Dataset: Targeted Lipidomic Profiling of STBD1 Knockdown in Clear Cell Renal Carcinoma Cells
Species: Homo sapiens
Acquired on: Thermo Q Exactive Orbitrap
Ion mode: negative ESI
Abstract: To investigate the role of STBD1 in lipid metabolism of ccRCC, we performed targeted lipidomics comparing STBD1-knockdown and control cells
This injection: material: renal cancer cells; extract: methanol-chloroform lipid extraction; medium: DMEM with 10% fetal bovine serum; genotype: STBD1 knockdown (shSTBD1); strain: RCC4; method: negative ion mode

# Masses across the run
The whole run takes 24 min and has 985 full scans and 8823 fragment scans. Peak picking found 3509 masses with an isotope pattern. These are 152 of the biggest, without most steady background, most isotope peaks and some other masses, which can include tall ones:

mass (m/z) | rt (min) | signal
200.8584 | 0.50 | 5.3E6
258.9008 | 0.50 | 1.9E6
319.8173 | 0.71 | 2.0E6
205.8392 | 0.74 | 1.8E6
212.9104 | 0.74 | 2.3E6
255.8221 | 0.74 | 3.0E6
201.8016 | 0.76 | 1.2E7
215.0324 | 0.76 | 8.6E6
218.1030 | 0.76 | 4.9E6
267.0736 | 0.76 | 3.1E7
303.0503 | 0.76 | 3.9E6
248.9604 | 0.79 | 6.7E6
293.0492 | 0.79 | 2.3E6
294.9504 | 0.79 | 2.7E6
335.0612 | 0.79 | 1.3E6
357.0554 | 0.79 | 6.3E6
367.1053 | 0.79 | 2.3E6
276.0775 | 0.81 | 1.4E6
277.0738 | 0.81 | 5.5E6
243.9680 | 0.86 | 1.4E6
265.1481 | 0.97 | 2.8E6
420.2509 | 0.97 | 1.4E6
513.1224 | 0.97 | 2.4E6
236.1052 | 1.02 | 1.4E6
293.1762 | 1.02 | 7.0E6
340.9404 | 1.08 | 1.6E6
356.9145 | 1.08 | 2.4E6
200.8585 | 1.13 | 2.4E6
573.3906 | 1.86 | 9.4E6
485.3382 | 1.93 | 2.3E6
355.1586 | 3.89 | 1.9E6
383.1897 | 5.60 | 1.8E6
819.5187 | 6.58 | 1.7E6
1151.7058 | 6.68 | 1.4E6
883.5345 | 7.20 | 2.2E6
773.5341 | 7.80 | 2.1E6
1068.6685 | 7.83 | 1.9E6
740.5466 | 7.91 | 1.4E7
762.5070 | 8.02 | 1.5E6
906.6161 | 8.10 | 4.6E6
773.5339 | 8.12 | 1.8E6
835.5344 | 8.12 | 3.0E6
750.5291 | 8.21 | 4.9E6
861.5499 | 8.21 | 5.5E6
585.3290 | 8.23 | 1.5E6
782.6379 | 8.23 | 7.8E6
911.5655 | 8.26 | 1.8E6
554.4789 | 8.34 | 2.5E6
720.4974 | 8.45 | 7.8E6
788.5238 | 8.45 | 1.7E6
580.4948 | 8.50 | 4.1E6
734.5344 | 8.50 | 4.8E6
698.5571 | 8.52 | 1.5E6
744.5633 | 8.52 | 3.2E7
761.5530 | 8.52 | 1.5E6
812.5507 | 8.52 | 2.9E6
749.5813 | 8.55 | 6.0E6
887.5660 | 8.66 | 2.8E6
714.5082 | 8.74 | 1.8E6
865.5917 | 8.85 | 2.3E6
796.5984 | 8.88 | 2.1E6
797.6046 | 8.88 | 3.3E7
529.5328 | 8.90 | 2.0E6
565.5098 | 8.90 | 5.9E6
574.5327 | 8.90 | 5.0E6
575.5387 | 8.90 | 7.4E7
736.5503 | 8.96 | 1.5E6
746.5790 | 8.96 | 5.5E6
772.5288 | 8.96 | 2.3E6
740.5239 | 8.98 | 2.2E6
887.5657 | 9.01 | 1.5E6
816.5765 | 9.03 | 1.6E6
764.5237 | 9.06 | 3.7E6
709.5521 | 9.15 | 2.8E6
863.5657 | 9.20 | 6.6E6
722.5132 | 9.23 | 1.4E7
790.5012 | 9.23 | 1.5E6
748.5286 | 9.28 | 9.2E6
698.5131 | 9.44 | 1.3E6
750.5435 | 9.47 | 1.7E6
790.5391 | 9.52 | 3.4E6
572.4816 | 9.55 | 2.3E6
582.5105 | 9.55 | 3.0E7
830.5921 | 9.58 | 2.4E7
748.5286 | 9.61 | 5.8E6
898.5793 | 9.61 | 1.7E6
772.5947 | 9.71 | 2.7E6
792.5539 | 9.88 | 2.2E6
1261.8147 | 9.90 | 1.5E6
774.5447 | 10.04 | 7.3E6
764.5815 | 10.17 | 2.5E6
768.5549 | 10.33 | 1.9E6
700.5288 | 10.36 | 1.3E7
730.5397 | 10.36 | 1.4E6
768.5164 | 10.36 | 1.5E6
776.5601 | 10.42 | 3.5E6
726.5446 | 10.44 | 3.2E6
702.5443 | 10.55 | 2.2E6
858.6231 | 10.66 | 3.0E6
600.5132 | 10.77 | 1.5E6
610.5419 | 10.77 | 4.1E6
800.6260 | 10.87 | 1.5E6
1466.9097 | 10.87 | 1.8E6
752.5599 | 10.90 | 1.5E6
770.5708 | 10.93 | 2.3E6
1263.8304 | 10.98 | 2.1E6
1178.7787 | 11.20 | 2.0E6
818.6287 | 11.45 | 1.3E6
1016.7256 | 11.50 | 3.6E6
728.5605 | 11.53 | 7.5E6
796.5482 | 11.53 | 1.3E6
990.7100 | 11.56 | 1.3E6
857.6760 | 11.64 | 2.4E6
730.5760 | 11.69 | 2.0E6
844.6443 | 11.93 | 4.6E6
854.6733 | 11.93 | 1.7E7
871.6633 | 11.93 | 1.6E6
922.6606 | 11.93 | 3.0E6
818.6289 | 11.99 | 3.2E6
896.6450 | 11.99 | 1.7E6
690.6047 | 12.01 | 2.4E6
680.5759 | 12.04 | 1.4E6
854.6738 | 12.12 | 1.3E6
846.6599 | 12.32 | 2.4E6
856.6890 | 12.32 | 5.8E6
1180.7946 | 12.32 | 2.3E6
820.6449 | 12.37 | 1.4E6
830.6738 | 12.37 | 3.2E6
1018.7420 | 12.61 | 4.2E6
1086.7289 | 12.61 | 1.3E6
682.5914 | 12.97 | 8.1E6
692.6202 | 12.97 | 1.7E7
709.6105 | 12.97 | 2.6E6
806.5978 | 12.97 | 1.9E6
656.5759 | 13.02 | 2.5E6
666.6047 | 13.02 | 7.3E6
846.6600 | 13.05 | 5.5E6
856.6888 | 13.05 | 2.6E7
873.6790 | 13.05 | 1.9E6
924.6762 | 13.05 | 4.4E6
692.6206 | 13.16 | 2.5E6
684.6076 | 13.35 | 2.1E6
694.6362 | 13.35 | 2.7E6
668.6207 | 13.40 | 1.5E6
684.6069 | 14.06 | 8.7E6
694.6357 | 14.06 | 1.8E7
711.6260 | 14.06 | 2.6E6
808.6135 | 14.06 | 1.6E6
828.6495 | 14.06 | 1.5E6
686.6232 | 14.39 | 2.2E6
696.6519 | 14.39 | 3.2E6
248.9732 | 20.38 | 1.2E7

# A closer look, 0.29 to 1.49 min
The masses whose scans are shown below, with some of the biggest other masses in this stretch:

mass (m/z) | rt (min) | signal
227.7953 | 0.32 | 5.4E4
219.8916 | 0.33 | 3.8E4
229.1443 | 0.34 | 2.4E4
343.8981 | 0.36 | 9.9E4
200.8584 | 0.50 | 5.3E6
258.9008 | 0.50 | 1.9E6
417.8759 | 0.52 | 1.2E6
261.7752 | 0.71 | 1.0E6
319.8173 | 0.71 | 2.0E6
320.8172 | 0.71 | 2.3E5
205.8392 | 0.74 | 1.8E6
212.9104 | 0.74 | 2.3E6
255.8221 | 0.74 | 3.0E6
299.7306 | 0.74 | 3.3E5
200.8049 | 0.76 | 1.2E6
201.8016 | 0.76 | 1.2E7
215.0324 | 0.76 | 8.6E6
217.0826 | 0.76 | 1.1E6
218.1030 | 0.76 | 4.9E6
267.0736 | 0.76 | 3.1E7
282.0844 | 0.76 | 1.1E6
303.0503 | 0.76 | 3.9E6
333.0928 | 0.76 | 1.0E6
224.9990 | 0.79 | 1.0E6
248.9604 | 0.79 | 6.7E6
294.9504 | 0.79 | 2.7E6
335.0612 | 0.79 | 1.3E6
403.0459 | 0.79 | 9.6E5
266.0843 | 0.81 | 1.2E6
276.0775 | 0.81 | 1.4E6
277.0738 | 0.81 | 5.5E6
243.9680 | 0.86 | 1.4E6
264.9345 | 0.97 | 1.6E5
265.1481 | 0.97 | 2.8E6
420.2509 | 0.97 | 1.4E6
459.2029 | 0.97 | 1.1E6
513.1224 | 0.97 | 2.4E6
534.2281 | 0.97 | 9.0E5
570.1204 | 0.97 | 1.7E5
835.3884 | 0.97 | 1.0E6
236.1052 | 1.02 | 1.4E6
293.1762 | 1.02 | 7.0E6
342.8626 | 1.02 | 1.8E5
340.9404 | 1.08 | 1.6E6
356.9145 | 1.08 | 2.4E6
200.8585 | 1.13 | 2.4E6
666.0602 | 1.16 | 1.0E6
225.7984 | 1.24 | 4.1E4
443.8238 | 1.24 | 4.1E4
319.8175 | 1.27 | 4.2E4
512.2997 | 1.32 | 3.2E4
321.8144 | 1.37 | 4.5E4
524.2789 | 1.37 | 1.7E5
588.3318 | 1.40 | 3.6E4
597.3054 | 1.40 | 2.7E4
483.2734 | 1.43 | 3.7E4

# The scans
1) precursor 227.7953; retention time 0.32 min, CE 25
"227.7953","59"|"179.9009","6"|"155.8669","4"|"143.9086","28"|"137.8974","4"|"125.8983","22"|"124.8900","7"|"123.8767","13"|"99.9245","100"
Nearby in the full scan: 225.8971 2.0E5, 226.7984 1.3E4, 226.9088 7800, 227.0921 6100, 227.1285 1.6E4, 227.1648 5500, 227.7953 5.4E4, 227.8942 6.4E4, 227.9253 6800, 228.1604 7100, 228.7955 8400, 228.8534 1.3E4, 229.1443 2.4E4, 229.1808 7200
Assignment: Reads as inorganic or metal-containing ion. The spectrum may be mixed.

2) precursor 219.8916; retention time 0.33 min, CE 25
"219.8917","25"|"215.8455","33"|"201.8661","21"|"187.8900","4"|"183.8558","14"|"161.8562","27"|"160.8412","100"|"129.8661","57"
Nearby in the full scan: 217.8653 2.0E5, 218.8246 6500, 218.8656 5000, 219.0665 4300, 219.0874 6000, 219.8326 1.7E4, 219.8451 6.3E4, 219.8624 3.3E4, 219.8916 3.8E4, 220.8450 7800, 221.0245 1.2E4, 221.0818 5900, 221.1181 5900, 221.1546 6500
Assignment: Reads as inorganic or metal-containing ion. The spectrum may be mixed.

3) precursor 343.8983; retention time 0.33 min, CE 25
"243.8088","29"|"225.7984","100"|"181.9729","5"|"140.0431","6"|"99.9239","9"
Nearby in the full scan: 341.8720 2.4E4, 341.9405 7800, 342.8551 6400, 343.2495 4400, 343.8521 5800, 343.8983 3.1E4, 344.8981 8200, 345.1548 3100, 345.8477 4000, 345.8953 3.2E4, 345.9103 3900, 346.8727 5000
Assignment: Reads as inorganic or metal-containing ion.

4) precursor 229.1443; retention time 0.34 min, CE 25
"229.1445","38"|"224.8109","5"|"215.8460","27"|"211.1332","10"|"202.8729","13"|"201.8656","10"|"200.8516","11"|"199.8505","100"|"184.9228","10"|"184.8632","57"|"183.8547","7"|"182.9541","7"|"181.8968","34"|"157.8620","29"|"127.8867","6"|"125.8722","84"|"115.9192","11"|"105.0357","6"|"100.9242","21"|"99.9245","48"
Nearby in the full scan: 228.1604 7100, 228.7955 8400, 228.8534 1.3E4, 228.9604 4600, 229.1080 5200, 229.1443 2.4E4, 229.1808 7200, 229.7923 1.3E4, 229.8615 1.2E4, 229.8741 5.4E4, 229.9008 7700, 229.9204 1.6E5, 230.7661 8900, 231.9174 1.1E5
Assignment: Tentative composition C12H21O4-. The call may need more than this one scan. Some main peaks are unassigned, so the spectrum may be mixed. The spectrum may be mixed.

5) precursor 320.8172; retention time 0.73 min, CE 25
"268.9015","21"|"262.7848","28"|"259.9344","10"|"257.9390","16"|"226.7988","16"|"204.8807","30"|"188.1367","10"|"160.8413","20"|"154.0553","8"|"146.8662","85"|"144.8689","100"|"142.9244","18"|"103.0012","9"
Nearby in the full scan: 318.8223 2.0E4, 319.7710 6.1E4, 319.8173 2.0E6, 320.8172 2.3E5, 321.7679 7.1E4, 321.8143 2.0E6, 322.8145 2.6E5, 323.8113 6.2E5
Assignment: Reads as inorganic or metal-containing ion.

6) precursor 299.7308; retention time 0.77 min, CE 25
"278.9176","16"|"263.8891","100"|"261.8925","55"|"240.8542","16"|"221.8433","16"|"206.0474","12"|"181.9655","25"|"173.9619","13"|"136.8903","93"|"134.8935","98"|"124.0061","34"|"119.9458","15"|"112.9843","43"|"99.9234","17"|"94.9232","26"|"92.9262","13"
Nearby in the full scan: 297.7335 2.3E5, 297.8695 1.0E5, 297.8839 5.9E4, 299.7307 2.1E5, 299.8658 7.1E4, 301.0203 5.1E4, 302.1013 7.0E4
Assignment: Reads as inorganic or metal-containing ion.

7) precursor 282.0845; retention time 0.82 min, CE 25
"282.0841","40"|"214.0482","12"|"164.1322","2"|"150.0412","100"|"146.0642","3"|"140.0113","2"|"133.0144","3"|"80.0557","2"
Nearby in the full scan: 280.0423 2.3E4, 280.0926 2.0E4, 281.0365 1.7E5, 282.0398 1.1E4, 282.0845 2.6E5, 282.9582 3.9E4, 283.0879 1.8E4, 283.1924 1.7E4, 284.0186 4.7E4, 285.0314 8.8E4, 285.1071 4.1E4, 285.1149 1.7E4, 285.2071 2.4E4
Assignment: The ion is C10H12N5O5-.

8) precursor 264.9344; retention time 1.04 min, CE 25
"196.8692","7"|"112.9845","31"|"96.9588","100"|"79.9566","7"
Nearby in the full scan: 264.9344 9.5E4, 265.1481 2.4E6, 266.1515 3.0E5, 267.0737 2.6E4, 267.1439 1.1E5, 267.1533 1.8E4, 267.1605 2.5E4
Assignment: Reads as inorganic or metal-containing ion. The spectrum may be mixed.

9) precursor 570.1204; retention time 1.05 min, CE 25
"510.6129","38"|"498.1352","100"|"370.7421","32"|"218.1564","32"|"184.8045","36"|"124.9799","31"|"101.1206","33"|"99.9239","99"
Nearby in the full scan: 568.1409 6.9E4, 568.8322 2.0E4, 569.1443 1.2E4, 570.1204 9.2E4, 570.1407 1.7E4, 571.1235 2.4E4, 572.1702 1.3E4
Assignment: Reads as inorganic or metal-containing ion.

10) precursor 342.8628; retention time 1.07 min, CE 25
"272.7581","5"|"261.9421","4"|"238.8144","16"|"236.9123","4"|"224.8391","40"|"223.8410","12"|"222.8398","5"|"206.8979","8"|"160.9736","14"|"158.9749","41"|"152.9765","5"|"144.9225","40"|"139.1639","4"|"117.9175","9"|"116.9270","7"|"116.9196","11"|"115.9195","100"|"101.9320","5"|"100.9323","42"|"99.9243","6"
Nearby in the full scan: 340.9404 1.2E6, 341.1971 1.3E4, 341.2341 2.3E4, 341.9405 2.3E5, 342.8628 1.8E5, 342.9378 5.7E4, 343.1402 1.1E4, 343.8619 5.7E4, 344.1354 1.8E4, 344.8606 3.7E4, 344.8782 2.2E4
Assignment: Reads as inorganic or metal-containing ion.

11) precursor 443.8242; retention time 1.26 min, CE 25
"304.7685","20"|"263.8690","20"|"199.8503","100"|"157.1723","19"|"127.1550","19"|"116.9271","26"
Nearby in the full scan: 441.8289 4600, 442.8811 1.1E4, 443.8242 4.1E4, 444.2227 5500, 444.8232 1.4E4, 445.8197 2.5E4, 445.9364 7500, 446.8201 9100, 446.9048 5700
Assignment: Reads as inorganic or metal-containing ion.

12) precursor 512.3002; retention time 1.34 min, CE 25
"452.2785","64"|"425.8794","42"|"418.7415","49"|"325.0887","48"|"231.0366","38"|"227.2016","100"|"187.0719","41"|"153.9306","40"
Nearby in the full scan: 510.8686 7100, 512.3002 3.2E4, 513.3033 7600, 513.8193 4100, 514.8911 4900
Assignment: Assigned product ions: 452.2785 C21H43NO7P-, 227.2016 C14H27O2-. lysophosphatidylcholine; LPC 14:0; C22H46NO7P; [M+HCOO]-. Branching and the place of the chain on the backbone are not determined.

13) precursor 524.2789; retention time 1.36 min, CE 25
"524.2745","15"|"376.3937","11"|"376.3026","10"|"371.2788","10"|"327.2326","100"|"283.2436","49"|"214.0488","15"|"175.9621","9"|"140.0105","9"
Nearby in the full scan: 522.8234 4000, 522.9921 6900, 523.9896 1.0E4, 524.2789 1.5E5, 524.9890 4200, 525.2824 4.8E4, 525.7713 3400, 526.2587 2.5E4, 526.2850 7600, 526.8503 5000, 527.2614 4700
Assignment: Level 3: LPE 22:6 | C27H44NO7P | [M-H]-.

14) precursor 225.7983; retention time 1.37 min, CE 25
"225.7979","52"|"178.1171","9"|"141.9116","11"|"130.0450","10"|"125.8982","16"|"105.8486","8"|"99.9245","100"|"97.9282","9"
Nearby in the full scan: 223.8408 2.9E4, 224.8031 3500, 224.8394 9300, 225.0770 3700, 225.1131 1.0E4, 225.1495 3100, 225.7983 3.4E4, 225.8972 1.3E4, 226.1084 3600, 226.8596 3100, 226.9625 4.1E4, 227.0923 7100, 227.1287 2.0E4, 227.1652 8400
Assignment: Reads as inorganic or metal-containing ion.

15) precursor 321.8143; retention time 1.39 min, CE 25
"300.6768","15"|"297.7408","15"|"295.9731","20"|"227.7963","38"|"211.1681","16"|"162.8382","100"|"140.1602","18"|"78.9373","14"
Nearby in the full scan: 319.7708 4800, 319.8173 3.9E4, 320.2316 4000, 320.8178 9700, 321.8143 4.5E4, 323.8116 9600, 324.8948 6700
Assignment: Reads as inorganic or metal-containing ion.

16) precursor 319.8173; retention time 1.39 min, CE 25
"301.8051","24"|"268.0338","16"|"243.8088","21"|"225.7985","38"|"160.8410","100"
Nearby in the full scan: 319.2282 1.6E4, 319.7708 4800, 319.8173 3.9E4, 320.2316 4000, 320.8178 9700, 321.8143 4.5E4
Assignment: Reads as inorganic or metal-containing ion.

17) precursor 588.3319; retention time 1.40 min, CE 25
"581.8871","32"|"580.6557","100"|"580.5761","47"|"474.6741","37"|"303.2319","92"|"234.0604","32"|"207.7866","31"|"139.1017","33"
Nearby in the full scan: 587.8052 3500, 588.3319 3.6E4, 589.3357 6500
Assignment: Tentative composition C29H51NO9P-. A better scan would help confirm this. Some main peaks are unassigned, so the spectrum may be mixed.

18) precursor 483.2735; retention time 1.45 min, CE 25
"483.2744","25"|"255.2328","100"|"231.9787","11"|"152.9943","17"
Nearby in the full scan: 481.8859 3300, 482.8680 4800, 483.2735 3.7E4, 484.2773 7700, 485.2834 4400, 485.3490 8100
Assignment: Likely the lipid LPG 16:0 (C22H45O9P, [M-H]-).

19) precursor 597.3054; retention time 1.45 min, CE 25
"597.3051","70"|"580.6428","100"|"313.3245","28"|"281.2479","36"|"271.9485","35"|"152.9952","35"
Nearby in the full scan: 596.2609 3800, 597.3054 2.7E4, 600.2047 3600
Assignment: Tentative composition C27H50O12P-. A better scan would help confirm this. Some main peaks are unassigned, so the spectrum may be mixed.

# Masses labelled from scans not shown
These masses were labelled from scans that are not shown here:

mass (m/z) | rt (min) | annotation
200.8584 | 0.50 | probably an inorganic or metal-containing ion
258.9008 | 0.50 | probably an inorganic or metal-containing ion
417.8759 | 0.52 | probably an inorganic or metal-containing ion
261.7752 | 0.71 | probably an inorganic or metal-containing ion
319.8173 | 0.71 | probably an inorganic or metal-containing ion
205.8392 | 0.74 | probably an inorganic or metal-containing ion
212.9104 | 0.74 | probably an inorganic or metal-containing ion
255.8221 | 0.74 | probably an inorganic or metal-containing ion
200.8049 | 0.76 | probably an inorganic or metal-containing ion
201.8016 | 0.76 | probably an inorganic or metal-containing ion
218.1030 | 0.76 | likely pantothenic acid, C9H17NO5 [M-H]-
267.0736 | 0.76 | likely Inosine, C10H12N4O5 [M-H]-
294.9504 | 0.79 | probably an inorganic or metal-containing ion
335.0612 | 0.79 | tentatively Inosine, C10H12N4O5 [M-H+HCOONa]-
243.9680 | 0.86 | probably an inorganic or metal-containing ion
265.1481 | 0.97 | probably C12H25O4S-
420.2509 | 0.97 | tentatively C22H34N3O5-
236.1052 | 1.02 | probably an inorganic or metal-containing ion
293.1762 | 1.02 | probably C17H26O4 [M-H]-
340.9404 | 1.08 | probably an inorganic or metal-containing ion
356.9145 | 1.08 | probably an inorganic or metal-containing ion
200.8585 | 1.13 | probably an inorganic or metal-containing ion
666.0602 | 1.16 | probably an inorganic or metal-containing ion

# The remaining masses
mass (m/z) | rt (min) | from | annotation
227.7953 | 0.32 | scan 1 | probably an inorganic or metal-containing ion
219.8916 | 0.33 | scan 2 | probably an inorganic or metal-containing ion
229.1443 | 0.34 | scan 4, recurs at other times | tentatively C12H21O4- (the spectrum may be mixed) (perhaps background, or a peak's tail)
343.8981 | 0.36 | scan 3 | probably an inorganic or metal-containing ion
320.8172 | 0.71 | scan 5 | probably an inorganic or metal-containing ion
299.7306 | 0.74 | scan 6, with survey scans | probably an isotope peak of 297.7334
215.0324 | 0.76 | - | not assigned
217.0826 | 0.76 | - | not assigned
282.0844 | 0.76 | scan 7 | C10H12N5O5-
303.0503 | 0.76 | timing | probably [M+Cl]- of the molecule that gives 267.0736 (likely Inosine)
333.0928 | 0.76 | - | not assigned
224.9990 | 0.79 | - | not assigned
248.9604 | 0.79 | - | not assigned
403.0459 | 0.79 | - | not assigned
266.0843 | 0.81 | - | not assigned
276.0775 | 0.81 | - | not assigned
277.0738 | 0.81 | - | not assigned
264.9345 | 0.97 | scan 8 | probably an inorganic or metal-containing ion
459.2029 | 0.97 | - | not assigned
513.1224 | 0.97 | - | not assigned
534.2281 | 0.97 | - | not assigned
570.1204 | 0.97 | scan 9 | probably an inorganic or metal-containing ion
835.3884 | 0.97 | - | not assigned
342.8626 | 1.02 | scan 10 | probably an inorganic or metal-containing ion
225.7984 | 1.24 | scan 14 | probably an inorganic or metal-containing ion
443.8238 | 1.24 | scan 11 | probably an inorganic or metal-containing ion
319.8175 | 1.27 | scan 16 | probably an inorganic or metal-containing ion
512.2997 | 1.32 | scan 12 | LPC 14:0, C22H46NO7P [M+HCOO]-
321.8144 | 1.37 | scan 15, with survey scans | probably an isotope peak of 319.8175
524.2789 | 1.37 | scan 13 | LPE 22:6, C27H44NO7P [M-H]-
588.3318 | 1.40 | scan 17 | tentatively C29H51NO9P- (the spectrum may be mixed)
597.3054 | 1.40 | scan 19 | tentatively C27H50O12P- (the spectrum may be mixed)
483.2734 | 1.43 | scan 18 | likely LPG 16:0, C22H45O9P [M-H]-

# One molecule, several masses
- At 0.76 min, 2 masses probably come from one molecule, likely Inosine (C10H12N4O5): 267.0736 [M-H]- and 303.0503 [M+Cl]-.